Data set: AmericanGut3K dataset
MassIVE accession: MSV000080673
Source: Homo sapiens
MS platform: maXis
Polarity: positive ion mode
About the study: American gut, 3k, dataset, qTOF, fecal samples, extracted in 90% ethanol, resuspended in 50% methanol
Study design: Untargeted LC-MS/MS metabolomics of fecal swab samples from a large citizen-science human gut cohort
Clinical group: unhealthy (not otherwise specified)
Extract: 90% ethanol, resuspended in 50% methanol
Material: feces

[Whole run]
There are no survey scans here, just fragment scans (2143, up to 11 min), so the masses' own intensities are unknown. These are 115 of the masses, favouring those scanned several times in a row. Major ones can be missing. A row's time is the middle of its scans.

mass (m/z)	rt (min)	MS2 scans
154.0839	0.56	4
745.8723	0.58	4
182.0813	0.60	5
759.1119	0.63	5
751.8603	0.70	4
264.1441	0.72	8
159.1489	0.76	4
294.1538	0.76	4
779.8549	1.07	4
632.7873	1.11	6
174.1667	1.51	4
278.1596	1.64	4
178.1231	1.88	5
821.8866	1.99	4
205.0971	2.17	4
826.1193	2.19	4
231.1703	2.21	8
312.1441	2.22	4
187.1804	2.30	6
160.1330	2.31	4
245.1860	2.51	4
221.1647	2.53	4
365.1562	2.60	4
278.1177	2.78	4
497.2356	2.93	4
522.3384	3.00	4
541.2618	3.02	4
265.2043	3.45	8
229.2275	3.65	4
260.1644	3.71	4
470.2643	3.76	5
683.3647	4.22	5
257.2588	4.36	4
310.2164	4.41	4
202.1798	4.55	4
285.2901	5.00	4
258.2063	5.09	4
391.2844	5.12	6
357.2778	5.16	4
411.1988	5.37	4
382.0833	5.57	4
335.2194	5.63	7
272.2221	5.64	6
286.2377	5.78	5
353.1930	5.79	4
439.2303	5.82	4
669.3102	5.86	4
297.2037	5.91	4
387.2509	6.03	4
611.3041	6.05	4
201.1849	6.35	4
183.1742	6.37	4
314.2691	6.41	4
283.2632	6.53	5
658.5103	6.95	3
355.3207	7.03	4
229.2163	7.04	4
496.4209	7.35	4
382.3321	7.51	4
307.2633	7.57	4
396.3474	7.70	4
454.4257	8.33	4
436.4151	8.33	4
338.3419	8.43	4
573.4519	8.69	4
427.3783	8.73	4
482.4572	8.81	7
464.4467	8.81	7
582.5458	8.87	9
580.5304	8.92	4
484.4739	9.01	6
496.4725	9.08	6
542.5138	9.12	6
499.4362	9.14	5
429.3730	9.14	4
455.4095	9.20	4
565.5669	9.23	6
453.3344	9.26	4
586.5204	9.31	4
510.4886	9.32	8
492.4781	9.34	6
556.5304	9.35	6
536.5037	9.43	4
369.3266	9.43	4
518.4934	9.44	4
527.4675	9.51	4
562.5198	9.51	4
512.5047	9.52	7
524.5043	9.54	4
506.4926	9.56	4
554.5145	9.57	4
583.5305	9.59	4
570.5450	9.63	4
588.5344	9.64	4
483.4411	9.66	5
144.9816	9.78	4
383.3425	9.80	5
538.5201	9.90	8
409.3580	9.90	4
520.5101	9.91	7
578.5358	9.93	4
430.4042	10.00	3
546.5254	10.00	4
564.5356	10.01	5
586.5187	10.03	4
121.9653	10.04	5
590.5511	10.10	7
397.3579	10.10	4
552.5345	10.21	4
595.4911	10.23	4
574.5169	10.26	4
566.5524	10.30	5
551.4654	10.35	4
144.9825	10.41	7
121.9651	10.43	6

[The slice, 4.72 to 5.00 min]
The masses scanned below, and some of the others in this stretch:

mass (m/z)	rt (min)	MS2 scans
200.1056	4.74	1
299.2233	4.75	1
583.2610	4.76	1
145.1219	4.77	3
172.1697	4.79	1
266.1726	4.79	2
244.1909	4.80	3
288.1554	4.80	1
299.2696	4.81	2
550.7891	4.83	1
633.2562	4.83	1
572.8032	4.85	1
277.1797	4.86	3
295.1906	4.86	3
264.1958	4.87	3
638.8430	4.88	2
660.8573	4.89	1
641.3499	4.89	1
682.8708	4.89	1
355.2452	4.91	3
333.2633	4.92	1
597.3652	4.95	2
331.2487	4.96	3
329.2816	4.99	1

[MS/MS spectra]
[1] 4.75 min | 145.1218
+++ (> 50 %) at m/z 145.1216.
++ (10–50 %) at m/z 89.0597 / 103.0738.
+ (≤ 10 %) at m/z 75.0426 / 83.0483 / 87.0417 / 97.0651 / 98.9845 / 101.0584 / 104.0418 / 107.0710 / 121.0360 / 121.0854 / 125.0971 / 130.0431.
C8H17O2+; most likely C8H16O2 as [M+H]+. No structure assigned. This scan alone may not settle the call.
Peak assignments: 83.0483: C5H7O+; 101.0584: C5H9O2+ (C3H8 lost); 145.1216: precursor
Ranked candidates for C8H16O2 [M+H]+: 0.18 octanoate, CCCCCCCC(=O)O; 0.07 Methyl heptanoate, CCCCCCC(=O)OC; 0.06 Hexyl acetate, CCCCCCOC(C)=O; 0.69 none of these

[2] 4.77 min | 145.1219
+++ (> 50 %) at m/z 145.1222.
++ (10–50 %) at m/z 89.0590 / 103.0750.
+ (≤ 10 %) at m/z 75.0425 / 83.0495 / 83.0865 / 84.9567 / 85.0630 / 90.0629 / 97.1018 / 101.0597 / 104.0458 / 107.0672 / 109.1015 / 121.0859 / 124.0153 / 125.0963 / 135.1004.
C8H17O2+; most likely C8H16O2 as [M+H]+. No structure assigned. Likely class: Fatty Acyls.
Peak assignments: 97.1018: C7H13+ (CH4O2 lost); 101.0597: C5H9O2+ (C3H8 lost); 103.0750: C5H11O2+ (C3H6 lost); 109.1015: C8H13+ (2 H2O lost); 145.1222: precursor
Ranked candidates for C8H16O2 [M+H]+: 0.23 octanoate, CCCCCCCC(=O)O; 0.05 6-Methylheptanoic acid, CC(C)CCCCC(=O)O; 0.04 Methyl heptanoate, CCCCCCC(=O)OC; 0.68 none of these

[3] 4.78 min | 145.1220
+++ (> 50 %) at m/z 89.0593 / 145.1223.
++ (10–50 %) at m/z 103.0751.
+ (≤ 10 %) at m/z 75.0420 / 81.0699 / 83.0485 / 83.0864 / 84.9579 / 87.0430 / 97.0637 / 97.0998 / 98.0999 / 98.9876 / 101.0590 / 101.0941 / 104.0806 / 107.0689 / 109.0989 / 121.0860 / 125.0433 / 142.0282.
C8H17O2+; most likely C8H16O2 as [M+H]+. No structure assigned. Likely class: Fatty Acyls.
Peak assignments: 83.0485: C5H7O+; 87.0430: C4H7O2+ (C4H10 lost); 97.0637: C6H9O+; 101.0590: C5H9O2+ (C3H8 lost); 103.0751: C5H11O2+ (C3H6 lost); 145.1223: precursor
Ranked candidates for C8H16O2 [M+H]+: 0.23 octanoate, CCCCCCCC(=O)O; 0.05 6-Methylheptanoic acid, CC(C)CCCCC(=O)O; 0.04 Methyl heptanoate, CCCCCCC(=O)OC; 0.68 none of these

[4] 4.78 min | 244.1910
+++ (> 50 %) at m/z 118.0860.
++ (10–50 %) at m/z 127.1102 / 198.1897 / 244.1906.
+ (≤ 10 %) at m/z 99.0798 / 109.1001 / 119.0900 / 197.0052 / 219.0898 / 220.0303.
C13H26NO3+; most likely C13H25NO3 as [M+H]+. No structure assigned. Likely class: Carboxylic acids and derivatives. This scan alone may not settle the call.
Peak assignments: 118.0860: C5H12NO2+; 244.1906: precursor
Ranked candidates for C13H25NO3 [M+H]+: 0.08 ethyl (2S)-4-methyl-2-(pentanoylamino)pentanoate, CCCCC(=O)NC(CC(C)C)C(=O)OCC; 0.04 ethyl 4-methyl-2-(3-methylbutanoylamino)pentanoate, CCOC(=O)C(CC(C)C)NC(=O)CC(C)C; 0.88 none of these

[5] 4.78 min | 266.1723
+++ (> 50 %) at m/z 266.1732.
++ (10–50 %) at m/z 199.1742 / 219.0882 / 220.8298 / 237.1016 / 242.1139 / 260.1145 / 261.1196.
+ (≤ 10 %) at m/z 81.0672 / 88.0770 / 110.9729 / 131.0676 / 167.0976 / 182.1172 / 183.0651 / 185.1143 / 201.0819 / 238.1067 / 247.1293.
Elutes with scan 4, and together they fit one molecule, C13H25NO3, as [M+H]+ there and [M+Na]+ here. So this ion is probably C13H25NNaO3+.

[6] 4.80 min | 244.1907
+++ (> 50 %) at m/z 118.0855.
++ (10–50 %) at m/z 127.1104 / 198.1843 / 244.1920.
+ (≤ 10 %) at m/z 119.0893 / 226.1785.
C13H26NO3+; most likely C13H25NO3 as [M+H]+. No structure assigned. Likely class: Carboxylic acids and derivatives.
Peak assignments: 118.0855: C5H12NO2+; 127.1104: C8H15O+; 198.1843: C12H24NO+ (CH2O2 lost); 244.1920: precursor
Ranked candidates for C13H25NO3 [M+H]+: 0.41 2-(octanoylamino)pentanoic acid, CCCCCCCC(=O)NC(CCC)C(=O)O; 0.21 Val-C8:0, CCCCCCCC(=O)NC(C(=O)O)C(C)C; 0.38 none of these

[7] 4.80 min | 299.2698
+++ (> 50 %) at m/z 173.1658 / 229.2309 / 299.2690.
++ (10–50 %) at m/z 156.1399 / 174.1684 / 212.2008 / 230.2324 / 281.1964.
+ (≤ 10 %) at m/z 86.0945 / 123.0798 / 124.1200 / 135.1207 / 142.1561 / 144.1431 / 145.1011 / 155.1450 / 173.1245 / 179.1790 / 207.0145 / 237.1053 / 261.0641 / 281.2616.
Composition C17H35N2O2+; not identified further. This scan alone may not settle the call.

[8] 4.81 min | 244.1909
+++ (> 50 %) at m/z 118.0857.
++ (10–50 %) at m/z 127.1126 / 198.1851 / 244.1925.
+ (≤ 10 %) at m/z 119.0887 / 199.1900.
C13H26NO3+; most likely C13H25NO3 as [M+H]+. No structure assigned. This scan alone may not settle the call.
Peak assignments: 118.0857: C5H12NO2+; 198.1851: C12H24NO+ (CH2O2 lost); 244.1925: precursor
Ranked candidates for C13H25NO3 [M+H]+: 0.09 ethyl (2S)-4-methyl-2-(pentanoylamino)pentanoate, CCCCC(=O)NC(CC(C)C)C(=O)OCC; 0.05 ethyl 4-methyl-2-(3-methylbutanoylamino)pentanoate, CCOC(=O)C(CC(C)C)NC(=O)CC(C)C; 0.86 none of these

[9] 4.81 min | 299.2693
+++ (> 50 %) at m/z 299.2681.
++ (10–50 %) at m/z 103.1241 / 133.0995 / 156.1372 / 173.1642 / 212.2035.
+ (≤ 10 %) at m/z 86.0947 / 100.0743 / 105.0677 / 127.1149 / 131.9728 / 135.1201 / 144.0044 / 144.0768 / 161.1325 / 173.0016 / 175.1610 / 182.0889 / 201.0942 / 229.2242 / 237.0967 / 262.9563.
C17H35N2O2+; most likely C17H34N2O2 as [M+H]+. No structure assigned.

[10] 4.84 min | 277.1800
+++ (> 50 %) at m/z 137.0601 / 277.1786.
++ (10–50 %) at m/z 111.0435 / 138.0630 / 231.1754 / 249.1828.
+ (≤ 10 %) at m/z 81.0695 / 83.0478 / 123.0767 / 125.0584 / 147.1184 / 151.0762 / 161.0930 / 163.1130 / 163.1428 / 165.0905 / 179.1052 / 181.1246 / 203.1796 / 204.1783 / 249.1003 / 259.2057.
Composition C17H25O3+; not identified further. This scan alone may not settle the call.
Peak assignments: 81.0695: C6H9+; 111.0435: C6H7O2+; 125.0584: C7H9O2+; 137.0601: C8H9O2+; 165.0905: C10H13O2+; 179.1052: C11H15O2+ (C6H10O lost); 203.1796: C15H23+ (C2H2O3 lost); 277.1786: precursor
Ranked candidates for C17H24O3 [M+H]+: 0.10 shogaol, CCCCCC=CC(=O)CCc1ccc(O)c(OC)c1; 0.05 COc1cccc(O)c1CC1C2(C)CCC(O2)C1(C)C; 0.85 none of these

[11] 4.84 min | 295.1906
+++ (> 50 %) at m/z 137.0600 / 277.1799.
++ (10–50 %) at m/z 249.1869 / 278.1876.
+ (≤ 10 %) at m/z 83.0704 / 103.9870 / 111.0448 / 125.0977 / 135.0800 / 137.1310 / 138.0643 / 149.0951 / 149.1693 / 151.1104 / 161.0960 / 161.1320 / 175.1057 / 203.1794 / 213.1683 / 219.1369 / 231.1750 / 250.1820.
C17H27O4+; most likely C17H26O4 as [M+H]+. No structure assigned.
Peak assignments: 135.0800: C9H11O+; 137.0600: C8H9O2+; 161.0960: C11H13O+; 277.1799: C17H25O3+ (H2O lost); 278.1876: C17H26O3+•

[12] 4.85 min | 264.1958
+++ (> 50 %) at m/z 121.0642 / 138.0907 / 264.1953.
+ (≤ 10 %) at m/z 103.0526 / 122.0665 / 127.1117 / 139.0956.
C16H25NO2, [M+H]+, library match (level 2). SMILES CCCCCCCC(=O)NCCc1ccc(O)cc1 Isomers are not excluded.
Peak assignments: 121.0642: C8H9O+; 127.1117: C8H15O+; 138.0907: C8H12NO+; 264.1953: precursor

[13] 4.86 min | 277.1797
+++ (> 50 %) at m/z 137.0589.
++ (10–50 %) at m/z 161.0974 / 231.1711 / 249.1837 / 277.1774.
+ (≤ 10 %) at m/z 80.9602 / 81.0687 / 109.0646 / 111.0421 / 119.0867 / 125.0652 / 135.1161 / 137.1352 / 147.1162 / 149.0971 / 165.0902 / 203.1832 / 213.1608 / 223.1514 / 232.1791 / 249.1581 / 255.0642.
Elutes with scan 11, and together they fit one molecule, C17H26O4, as [M+H]+ there and [M+H-H2O]+ here. So this ion is probably C17H25O3+.
Peak assignments: 135.1161: C10H15+; 137.0589: C8H9O2+; 147.1162: C11H15+; 249.1837: C16H25O2+ (CO lost); 277.1774: precursor
Ranked candidates for C17H24O3 [M+H]+: 0.10 shogaol, CCCCCC=CC(=O)CCc1ccc(O)c(OC)c1; 0.05 COc1cccc(O)c1CC1C2(C)CCC(O2)C1(C)C; 0.85 none of these

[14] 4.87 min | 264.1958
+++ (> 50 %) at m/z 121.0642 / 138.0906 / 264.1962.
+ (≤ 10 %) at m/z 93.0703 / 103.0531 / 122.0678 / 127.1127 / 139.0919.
[M+H]+ of C16H25NO2; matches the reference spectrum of C(Cc1ccc(O)cc1)NC(=O)CCCCCCC.
Peak assignments: 93.0703: C7H9+; 103.0531: C8H7+; 121.0642: C8H9O+; 138.0906: C8H12NO+; 264.1962: precursor

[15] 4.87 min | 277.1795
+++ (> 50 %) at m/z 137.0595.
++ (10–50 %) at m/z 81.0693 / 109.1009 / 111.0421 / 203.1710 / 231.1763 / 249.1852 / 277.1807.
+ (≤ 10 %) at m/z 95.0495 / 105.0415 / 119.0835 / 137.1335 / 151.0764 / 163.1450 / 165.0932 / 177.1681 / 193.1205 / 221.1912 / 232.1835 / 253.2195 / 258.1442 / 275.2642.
Elutes with scan 11, and the two masses fit one molecule, C17H26O4, as [M+H]+ there and [M+H-H2O]+ here. That would make the ion C17H25O3+.
Peak assignments: 81.0693: C6H9+; 95.0495: C6H7O+; 109.1009: C8H13+; 137.0595: C8H9O2+; 249.1852: C16H25O2+ (CO lost); 277.1807: precursor

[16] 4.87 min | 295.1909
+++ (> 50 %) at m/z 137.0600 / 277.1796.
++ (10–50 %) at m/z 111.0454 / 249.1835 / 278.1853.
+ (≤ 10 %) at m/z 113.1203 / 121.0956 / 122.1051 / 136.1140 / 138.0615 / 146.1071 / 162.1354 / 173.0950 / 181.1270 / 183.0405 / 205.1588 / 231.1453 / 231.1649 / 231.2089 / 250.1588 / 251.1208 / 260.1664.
Ion formula probably C17H27O4+.
Peak assignments: 137.0600: C8H9O2+; 205.1588: C14H21O+ (C3H6O3 lost); 249.1835: C16H25O2+ (CH2O2 lost); 277.1796: C17H25O3+ (H2O lost)

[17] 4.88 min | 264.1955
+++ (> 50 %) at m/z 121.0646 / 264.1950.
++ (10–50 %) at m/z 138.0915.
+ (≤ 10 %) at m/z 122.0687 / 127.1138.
C16H26NO2+; most likely C16H25NO2 as [M+H]+. No structure assigned. This scan alone may not settle the call.
Peak assignments: 121.0646: C8H9O+; 138.0915: C8H12NO+; 264.1950: precursor

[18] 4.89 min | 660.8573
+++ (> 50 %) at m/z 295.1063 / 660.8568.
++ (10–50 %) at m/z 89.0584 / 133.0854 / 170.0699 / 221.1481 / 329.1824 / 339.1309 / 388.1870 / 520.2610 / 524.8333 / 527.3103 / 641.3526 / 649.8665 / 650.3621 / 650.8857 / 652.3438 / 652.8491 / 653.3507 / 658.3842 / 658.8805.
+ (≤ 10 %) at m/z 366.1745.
Small ions: 133.0854 C6H13O3+.

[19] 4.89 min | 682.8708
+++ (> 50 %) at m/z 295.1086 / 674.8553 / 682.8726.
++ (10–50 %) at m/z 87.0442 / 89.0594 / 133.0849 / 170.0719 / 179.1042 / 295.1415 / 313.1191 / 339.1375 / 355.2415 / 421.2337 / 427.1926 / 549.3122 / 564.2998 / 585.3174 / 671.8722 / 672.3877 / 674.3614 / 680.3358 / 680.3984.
Small ions: 89.0594 C4H9O2+, 87.0442 C4H7O2+.

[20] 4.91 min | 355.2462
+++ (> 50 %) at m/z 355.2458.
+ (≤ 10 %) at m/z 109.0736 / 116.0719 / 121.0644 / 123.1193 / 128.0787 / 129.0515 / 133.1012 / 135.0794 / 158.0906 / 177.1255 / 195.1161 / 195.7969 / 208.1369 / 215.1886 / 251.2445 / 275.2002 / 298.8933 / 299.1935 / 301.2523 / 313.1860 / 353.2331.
Ion formula probably C18H36NaO5+. This ion alone may not settle the call.

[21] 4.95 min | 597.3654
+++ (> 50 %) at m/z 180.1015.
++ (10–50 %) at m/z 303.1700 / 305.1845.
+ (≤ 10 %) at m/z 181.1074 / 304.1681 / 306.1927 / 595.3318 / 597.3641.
Likely Stercobilinogen, CCC1C(=O)NC(Cc2[nH]c(Cc3[nH]c(CC4NC(=O)C(C)C4CC)c(C)c3CCC(=O)O)c(CCC(=O)O)c2C)C1C (C33H48N4O6, [M+H]+).
Peak assignments: 180.1015: C10H14NO2+; 303.1700: C17H23N2O3+; 305.1845: C17H25N2O3+; 597.3641: precursor
Ranked candidates for C33H48N4O6 [M+H]+: 0.70 Stercobilinogen, CCC1C(=O)NC(Cc2[nH]c(Cc3[nH]c(CC4NC(=O)C(C)C4CC)c(C)c3CCC(=O)O)c(CCC(=O)O)c2C)C1C; 0.30 none of these

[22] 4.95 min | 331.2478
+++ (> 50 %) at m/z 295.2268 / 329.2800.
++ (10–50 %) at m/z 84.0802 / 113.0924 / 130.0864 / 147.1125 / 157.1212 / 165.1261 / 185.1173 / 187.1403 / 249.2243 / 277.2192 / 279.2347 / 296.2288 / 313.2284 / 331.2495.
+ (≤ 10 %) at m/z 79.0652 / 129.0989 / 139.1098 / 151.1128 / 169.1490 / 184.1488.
Losses from the precursor: 2 H2O to 295.2268. Small ions: 130.0864 C6H12NO2+, 84.0802 C5H10N+.

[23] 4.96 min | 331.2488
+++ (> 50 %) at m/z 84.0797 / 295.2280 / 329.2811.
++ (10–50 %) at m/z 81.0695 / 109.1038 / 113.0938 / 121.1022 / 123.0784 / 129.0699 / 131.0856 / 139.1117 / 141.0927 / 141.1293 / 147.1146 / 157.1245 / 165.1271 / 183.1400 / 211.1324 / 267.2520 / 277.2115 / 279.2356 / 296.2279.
Losses from the precursor: 2 H2O to 295.2280. Small ions: 139.1117 C9H15O+, 131.0856 C10H11+, 129.0699 C10H9+, 81.0695 C6H9+.

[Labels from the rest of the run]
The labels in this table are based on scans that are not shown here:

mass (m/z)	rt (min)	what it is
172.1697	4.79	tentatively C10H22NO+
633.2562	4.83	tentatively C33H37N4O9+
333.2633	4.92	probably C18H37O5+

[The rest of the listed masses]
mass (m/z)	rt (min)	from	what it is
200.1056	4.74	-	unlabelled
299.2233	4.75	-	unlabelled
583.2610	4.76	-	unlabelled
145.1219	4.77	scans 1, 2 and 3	probably C8H16O2 [M+H]+
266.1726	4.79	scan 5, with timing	probably [M+Na]+ of the molecule that gives 244.1909 (C13H25NO3)
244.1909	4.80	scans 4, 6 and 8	probably C13H25NO3 [M+H]+
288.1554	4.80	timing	probably [M+2Na-H]+ of the molecule that gives 244.1909 (C13H25NO3)
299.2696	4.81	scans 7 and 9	probably C17H34N2O2 [M+H]+
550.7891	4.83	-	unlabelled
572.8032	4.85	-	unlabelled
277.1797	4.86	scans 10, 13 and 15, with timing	probably [M+H-H2O]+ of the molecule that gives 295.1906 (C17H26O4)
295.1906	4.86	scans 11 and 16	probably C17H26O4 [M+H]+
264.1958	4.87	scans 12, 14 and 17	putatively CCCCCCCC(=O)NCCc1ccc(O)cc1, C16H25NO2 [M+H]+
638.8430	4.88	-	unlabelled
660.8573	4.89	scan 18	unlabelled
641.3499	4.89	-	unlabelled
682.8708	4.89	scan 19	unlabelled
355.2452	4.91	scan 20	tentatively C18H36NaO5+
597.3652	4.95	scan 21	likely Stercobilinogen, C33H48N4O6 [M+H]+
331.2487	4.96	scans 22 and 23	unlabelled
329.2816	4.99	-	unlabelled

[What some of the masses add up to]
- At 4.80 min, 3 masses probably come from one molecule, C13H25NO3: 244.1909 [M+H]+, 266.1726 [M+Na]+ and 288.1554 [M+2Na-H]+.
- At 4.86 min, 2 masses probably come from one molecule, C17H26O4: 295.1906 [M+H]+ and 277.1797 [M+H-H2O]+.